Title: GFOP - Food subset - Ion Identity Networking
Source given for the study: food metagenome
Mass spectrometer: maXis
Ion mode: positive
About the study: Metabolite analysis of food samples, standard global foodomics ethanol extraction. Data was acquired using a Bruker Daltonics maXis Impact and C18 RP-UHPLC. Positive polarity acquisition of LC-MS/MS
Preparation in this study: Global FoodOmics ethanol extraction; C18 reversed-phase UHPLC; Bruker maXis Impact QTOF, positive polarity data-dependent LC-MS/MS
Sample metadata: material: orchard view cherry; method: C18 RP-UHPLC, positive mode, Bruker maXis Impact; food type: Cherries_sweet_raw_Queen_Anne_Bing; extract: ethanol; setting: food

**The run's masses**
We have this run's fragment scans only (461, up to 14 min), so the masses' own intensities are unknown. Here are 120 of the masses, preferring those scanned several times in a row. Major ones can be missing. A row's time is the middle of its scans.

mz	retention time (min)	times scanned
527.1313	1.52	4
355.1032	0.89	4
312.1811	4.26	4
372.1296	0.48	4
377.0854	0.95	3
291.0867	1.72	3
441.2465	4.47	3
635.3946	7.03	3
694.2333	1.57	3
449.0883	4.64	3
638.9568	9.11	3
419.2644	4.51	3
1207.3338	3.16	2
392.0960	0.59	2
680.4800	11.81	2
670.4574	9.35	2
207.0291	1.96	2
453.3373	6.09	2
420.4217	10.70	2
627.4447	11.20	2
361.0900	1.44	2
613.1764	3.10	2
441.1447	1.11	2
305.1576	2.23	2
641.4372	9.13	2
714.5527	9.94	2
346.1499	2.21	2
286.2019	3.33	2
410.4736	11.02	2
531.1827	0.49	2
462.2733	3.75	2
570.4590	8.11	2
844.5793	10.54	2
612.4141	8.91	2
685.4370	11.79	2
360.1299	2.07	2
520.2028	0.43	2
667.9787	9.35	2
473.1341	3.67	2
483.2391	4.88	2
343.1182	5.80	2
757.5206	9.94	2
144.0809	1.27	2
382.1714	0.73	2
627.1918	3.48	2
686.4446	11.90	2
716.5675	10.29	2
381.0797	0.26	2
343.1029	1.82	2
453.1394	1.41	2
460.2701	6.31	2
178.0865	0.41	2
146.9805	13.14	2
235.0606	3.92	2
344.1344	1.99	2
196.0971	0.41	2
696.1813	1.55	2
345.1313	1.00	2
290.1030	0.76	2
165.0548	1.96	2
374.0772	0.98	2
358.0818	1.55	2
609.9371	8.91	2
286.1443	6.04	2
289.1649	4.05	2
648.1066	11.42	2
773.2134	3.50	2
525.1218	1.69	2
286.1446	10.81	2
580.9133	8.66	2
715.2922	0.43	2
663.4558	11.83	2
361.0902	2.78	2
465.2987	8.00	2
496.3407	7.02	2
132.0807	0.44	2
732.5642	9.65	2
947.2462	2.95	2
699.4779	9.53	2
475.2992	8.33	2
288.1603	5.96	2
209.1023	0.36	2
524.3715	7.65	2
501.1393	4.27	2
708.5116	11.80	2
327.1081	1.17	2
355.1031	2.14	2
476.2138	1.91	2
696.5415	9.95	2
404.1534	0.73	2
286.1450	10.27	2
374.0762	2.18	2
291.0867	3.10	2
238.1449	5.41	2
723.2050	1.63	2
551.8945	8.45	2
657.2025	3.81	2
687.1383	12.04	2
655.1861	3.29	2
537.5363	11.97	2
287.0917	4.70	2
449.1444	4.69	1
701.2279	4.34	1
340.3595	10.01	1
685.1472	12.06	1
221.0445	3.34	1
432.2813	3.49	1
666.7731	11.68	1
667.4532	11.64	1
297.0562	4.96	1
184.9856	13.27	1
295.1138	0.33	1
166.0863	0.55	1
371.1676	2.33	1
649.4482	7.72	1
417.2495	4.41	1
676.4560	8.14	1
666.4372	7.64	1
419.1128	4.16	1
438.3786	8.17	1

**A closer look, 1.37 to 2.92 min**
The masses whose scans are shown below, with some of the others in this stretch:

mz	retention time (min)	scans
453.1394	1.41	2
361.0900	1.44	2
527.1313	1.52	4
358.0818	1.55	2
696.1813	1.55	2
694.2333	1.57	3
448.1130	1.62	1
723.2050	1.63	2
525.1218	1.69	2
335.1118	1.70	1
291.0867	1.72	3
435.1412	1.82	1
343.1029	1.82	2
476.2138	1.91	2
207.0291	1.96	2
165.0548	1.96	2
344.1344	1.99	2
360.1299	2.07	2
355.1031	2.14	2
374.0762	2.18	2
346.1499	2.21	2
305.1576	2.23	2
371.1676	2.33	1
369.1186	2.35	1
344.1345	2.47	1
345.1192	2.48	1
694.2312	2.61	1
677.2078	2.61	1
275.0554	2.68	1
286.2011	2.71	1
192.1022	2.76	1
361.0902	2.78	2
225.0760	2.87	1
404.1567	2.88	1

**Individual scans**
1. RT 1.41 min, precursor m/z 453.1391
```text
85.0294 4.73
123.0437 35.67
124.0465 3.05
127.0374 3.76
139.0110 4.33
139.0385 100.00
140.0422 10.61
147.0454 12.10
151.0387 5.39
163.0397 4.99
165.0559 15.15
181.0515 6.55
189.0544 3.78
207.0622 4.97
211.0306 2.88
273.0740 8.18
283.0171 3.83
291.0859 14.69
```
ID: C21H25O11+; most likely C21H24O11 as [M+H]+. No structure assigned. (p = 0.98). Class: Flavonoids.
Chance of each structure for C21H24O11 [M+H]+:
  Catechin 7-O-glucopyranoside, OCC1OC(Oc2cc(O)c3c(c2)OC(c2ccc(O)c(O)c2)C(O)C3)C(O)C(O)C1O (50%)
  Catechin-5-O-glucoside, OCC1OC(Oc2cc(O)cc3c2CC(O)C(c2ccc(O)c(O)c2)O3)C(O)C(O)C1O (17%)
  Catechin 4'-O-glucopyranoside, OCC1OC(Oc2ccc(C3Oc4cc(O)cc(O)c4CC3O)cc2O)C(O)C(O)C1O (7%)
  Catechin 3'-glucoside, OCC1OC(Oc2cc(C3Oc4cc(O)cc(O)c4CC3O)ccc2O)C(O)C(O)C1O (5%)
  none of these (21%)

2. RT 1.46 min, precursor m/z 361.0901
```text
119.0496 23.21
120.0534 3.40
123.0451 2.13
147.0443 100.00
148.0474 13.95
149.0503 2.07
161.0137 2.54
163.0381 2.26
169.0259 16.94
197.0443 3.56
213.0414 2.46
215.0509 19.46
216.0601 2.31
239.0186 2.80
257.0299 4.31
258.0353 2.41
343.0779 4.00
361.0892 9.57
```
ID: C16H18O8, [M+Na]+: 1,3,4-trihydroxy-5-[(E)-3-(4-hydroxyphenyl)prop-2-enoyl]oxycyclohexane-1-carboxylic acid or an isomer (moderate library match). O=C(C=Cc1ccc(O)cc1)OC1CC(O)(C(=O)O)CC(O)C1O. Compound class: Organic oxygen compounds > Organooxygen compounds.

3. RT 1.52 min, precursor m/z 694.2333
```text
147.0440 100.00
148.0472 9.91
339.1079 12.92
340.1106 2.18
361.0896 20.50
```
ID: Ion formula probably C32H40NO16+. (p = 0.70)

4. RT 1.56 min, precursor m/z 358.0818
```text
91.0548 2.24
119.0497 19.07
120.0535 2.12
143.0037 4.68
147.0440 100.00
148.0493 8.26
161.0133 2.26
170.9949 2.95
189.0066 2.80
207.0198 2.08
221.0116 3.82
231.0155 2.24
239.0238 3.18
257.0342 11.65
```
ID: No confident match or formula.

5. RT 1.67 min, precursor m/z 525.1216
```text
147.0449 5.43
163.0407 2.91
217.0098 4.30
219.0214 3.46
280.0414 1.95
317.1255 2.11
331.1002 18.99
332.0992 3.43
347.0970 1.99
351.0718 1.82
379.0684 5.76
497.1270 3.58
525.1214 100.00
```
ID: Ion formula probably C21H26NaO14+. (p = 0.84).
Chance of each structure for C21H26O14 [M+Na]+:
  CC1OC(OCC2OC(Oc3coc4cc(O)cc(O)c4c3=O)C(O)C(O)C2O)C(O)C(O)C1O (28%)
  none of these (72%)

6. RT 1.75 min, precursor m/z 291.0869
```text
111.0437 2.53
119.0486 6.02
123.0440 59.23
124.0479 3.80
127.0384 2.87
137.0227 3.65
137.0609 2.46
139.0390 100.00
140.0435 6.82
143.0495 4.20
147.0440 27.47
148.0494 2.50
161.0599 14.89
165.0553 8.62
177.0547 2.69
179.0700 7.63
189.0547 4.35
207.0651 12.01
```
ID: Level 2: epicatechin | C15H14O6 | [M+H]+ | Oc1cc(O)c2c(c1)OC(c1ccc(O)c(O)c1)C(O)C2 Ambiguous: 3`,4,4`,5,7-Pentahydroxyflavan (Oc1cc(O)c2c(c1)OC(c1ccc(O)c(O)c1)CC2O) fits too.

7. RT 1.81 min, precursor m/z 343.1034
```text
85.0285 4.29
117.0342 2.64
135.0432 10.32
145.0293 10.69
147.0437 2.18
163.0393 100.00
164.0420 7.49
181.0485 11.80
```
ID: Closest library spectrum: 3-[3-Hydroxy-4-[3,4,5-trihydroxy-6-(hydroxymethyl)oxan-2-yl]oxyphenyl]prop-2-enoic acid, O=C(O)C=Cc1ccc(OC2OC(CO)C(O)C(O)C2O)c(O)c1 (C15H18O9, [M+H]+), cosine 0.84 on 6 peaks; too weak to name it. Neutral losses: C6H12O6 to 163.0393.

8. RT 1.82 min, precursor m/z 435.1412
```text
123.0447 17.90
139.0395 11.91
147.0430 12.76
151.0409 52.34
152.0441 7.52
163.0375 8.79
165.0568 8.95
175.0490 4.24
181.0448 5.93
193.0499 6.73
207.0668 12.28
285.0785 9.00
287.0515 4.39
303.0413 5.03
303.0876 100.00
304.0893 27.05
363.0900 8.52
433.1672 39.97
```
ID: Small ions: 139.0395 C7H7O3+, 123.0447 C7H7O2+.

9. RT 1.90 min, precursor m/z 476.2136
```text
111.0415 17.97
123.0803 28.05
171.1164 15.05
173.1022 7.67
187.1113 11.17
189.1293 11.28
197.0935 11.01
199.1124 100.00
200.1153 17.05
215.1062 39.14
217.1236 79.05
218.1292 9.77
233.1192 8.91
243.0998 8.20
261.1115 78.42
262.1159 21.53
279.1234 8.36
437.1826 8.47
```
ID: C21H34NO11+; most likely C21H30O11 as [M+NH4]+. No structure assigned. (p = 0.99).
Chance of each structure for C21H30O11 [M+NH4]+:
  CC(C=CC1(O)C2(C)CC(OC3OC(CO)C(O)C(O)C3O)CC1(C)C(=O)O2)=CC(=O)O (20%)
  CC1C(OC2OC(CO)C(O)C(O)C2O)CCC2(C)C(O)c3ccoc3C(O)(C(=O)O)C12 (15%)
  CC(C=CC1(O)C2(C)CC(OCC3OC(O)C(O)C(O)C3O)CC1(C)C(=O)O2)=CC(=O)O (14%)
  none of these (51%)

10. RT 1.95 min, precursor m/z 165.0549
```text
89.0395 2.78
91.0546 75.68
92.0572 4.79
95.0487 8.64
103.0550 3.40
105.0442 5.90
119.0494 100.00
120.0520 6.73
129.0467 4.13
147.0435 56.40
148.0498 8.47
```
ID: Composition C9H9O3+; not identified further. (p = 1.00) Class: Cinnamic acids and derivatives.

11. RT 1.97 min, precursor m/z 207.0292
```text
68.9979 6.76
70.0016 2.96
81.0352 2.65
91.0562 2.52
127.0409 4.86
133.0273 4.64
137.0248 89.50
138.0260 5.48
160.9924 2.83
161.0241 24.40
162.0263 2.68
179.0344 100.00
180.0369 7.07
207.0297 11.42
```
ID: Reads as metal adduct ion. (p = 0.60)

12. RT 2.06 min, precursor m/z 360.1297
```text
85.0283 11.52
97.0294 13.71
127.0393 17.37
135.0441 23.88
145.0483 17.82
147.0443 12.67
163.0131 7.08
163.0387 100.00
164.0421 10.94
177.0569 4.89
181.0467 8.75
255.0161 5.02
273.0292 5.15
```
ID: C15H22NO9+; most likely C15H18O9 as [M+NH4]+. No structure assigned. (p = 0.97).
Chance of each structure for C15H18O9 [M+NH4]+:
  Glucocaffeic acid, O=C(O)C=Cc1ccc(OC2OC(CO)C(O)C(O)C2O)c(O)c1 (9%)
  Caffeic acid hexoside, O=C(C=Cc1ccc(O)c(O)c1)OC1OC(CO)C(O)C(O)C1O (8%)
  none of these (83%)

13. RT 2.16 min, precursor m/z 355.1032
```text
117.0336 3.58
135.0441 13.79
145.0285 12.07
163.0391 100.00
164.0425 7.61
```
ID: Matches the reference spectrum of Chlorogenic Acid. Formula C16H18O9, ion [M+H]+, structure O=C(C=Cc1ccc(O)c(O)c1)OC1CC(O)(C(=O)O)CC(O)C1O. Could also be Cryptochlorogenic acid (O=C(C=Cc1ccc(O)c(O)c1)OC1C(O)CC(O)(C(=O)O)CC1O).

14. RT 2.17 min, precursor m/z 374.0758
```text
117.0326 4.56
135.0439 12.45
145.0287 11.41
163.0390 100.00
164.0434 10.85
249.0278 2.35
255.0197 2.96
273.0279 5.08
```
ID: Formula candidates: C14H17ClN3O7+, score 0.62. The first would be C14H16ClN3O7 as [M+H]+.

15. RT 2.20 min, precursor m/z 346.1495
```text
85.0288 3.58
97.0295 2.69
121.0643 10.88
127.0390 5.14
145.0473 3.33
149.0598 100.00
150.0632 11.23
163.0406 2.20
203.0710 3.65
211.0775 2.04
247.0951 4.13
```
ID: C15H24NO8+; most likely C15H20O8 as [M+NH4]+. No structure assigned. (p = 0.98) Class: Organooxygen compounds.

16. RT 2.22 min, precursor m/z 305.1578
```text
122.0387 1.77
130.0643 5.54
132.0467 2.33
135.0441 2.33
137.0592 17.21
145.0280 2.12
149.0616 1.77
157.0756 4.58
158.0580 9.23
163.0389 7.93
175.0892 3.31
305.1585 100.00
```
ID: Formula candidates: C12H26NaO7+, score 0.15.

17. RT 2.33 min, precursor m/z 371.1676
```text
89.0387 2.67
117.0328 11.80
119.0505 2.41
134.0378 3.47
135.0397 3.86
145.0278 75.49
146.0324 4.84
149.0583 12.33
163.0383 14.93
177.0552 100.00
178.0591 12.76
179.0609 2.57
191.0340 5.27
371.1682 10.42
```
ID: Ion formula probably C18H27O8+. (p = 0.63)

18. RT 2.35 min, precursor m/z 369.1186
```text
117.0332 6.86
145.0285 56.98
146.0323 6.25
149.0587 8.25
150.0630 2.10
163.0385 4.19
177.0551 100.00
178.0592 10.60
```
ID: 3-O-Feruloylquinic acid, COc1cc(C=CC(=O)OC2CC(O)(C(=O)O)CC(O)C2O)ccc1O or a close isomer (C17H20O9, [M+H]+). (p = 0.97). Class: Organooxygen compounds.
Chance of each structure for C17H20O9 [M+H]+:
  3-O-Feruloylquinic acid, COc1cc(C=CC(=O)OC2CC(O)(C(=O)O)CC(O)C2O)ccc1O (41%)
  COc1ccc(C=CC(=O)OC2CC(O)(C(=O)O)CC(O)C2O)cc1O (8%)
  4-Feruloylquinic acid, COc1cc(C=CC(=O)OC2C(O)CC(O)(C(=O)O)CC2O)ccc1O (4%)
  none of these (47%)

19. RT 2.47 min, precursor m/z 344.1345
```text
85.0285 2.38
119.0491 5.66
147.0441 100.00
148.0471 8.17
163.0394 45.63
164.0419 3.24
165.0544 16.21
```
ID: Coumaroyl Hexoside, O=C(C=Cc1ccc(O)cc1)OC1OC(CO)C(O)C(O)C1O or a close isomer (C15H18O8, [M+NH4]+). (p = 0.96). Class: Cinnamic acids and derivatives.
Chance of each structure for C15H18O8 [M+NH4]+:
  Coumaroyl Hexoside, O=C(C=Cc1ccc(O)cc1)OC1OC(CO)C(O)C(O)C1O (28%)
  O=C(C=Cc1ccccc1O)OC1OC(CO)C(O)C(O)C1O (5%)
  O=C(C=Cc1ccc(O)cc1)OCC1OC(O)C(O)C(O)C1O (4%)
  O=C(O)C=Cc1ccc(OC2OC(CO)C(O)C(O)C2O)cc1 (4%)
  none of these (59%)

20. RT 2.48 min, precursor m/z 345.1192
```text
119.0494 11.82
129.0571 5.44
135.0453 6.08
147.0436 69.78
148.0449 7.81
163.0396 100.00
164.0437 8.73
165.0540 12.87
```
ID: Ion formula probably C15H21O9+. (p = 0.66)

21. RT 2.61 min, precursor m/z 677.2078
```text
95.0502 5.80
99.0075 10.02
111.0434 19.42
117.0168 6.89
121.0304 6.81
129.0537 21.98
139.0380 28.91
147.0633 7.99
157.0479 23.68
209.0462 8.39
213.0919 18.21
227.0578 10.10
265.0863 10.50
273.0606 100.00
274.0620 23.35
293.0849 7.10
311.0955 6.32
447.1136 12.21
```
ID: Small ions: 99.0075 C4H3O3+.

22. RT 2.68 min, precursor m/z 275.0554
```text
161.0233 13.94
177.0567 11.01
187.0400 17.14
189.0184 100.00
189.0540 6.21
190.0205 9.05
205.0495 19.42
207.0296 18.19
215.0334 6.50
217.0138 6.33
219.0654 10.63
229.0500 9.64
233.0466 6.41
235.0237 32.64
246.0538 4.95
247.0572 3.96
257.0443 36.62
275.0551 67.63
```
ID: Composition C14H11O6+; not identified further. (p = 1.00)

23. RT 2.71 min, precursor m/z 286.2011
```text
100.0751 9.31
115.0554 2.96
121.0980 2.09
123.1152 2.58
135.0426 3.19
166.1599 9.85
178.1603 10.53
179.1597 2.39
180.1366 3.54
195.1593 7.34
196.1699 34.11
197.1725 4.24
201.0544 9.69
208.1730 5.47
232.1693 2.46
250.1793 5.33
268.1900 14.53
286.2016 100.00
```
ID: Neutral losses: H2O to 268.1900, 2 H2O to 250.1793. Small ions: 166.1599 C11H20N+.

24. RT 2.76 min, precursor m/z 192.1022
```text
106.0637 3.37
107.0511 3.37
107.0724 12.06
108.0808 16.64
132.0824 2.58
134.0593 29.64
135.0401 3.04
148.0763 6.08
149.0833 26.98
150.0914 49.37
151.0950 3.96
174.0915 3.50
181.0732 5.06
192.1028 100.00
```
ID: Composition C11H14NO2+; not identified further. (p = 1.00)

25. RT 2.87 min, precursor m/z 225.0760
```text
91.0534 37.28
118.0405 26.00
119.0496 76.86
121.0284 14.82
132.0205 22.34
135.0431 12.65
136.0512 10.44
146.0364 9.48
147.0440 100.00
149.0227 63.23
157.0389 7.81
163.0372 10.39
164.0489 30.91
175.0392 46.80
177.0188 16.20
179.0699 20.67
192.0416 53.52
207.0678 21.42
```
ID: Level 3: C11H12O5 | [M+H]+ | Sinapic acid or isomer | COc1cc(C=CC(=O)O)cc(OC)c1O. (Cinnamic acids and derivatives)

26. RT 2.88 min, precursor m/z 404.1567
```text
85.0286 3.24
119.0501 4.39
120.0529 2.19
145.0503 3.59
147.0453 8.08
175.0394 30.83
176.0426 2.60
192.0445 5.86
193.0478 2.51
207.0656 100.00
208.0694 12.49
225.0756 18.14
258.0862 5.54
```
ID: C17H26NO10+; most likely C17H22O10 as [M+NH4]+. No structure assigned. (p = 0.98). Class: Organooxygen compounds.
Chance of each structure for C17H22O10 [M+NH4]+:
  Sinapic acid O-glucoside, COc1cc(C=CC(=O)O)cc(OC)c1OC1OC(CO)C(O)C(O)C1O (44%)
  Sinapoylhexoside, COc1cc(C=CC(=O)OC2OC(CO)C(O)C(O)C2O)cc(OC)c1O (40%)
  none of these (16%)

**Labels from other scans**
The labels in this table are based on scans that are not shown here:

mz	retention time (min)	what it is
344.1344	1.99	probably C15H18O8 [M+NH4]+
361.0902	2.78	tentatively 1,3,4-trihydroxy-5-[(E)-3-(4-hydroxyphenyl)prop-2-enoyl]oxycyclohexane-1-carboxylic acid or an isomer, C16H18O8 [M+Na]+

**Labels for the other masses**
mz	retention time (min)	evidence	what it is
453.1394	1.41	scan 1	probably C21H24O11 [M+H]+
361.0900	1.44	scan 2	tentatively 1,3,4-trihydroxy-5-[(E)-3-(4-hydroxyphenyl)prop-2-enoyl]oxycyclohexane-1-carboxylic acid or an isomer, C16H18O8 [M+Na]+
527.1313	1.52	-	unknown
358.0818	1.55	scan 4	unknown
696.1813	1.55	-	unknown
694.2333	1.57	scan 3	tentatively C32H40NO16+
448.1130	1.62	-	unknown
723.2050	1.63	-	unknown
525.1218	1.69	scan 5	tentatively C21H26NaO14+
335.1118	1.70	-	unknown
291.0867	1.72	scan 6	putatively epicatechin or an isomer, C15H14O6 [M+H]+
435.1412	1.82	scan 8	unknown
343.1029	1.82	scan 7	unknown
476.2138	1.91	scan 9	probably C21H30O11 [M+NH4]+
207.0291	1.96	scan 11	probably a metal adduct ion
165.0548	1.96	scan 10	C9H9O3+
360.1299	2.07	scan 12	probably C15H18O9 [M+NH4]+
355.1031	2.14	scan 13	putatively Chlorogenic Acid or an isomer, C16H18O9 [M+H]+
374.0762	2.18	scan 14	unknown
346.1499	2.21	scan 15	probably C15H20O8 [M+NH4]+
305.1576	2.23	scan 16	unknown
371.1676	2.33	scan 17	tentatively C18H27O8+
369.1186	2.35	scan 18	3-O-Feruloylquinic acid or an isomer, C17H20O9 [M+H]+
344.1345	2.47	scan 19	Coumaroyl Hexoside or an isomer, C15H18O8 [M+NH4]+
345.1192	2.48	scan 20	tentatively C15H21O9+
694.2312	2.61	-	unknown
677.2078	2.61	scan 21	unknown
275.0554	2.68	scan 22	C14H11O6+
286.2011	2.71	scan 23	unknown
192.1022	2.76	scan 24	C11H14NO2+
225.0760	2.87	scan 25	tentatively Sinapic acid or an isomer, C11H12O5 [M+H]+
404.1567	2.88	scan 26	probably C17H22O10 [M+NH4]+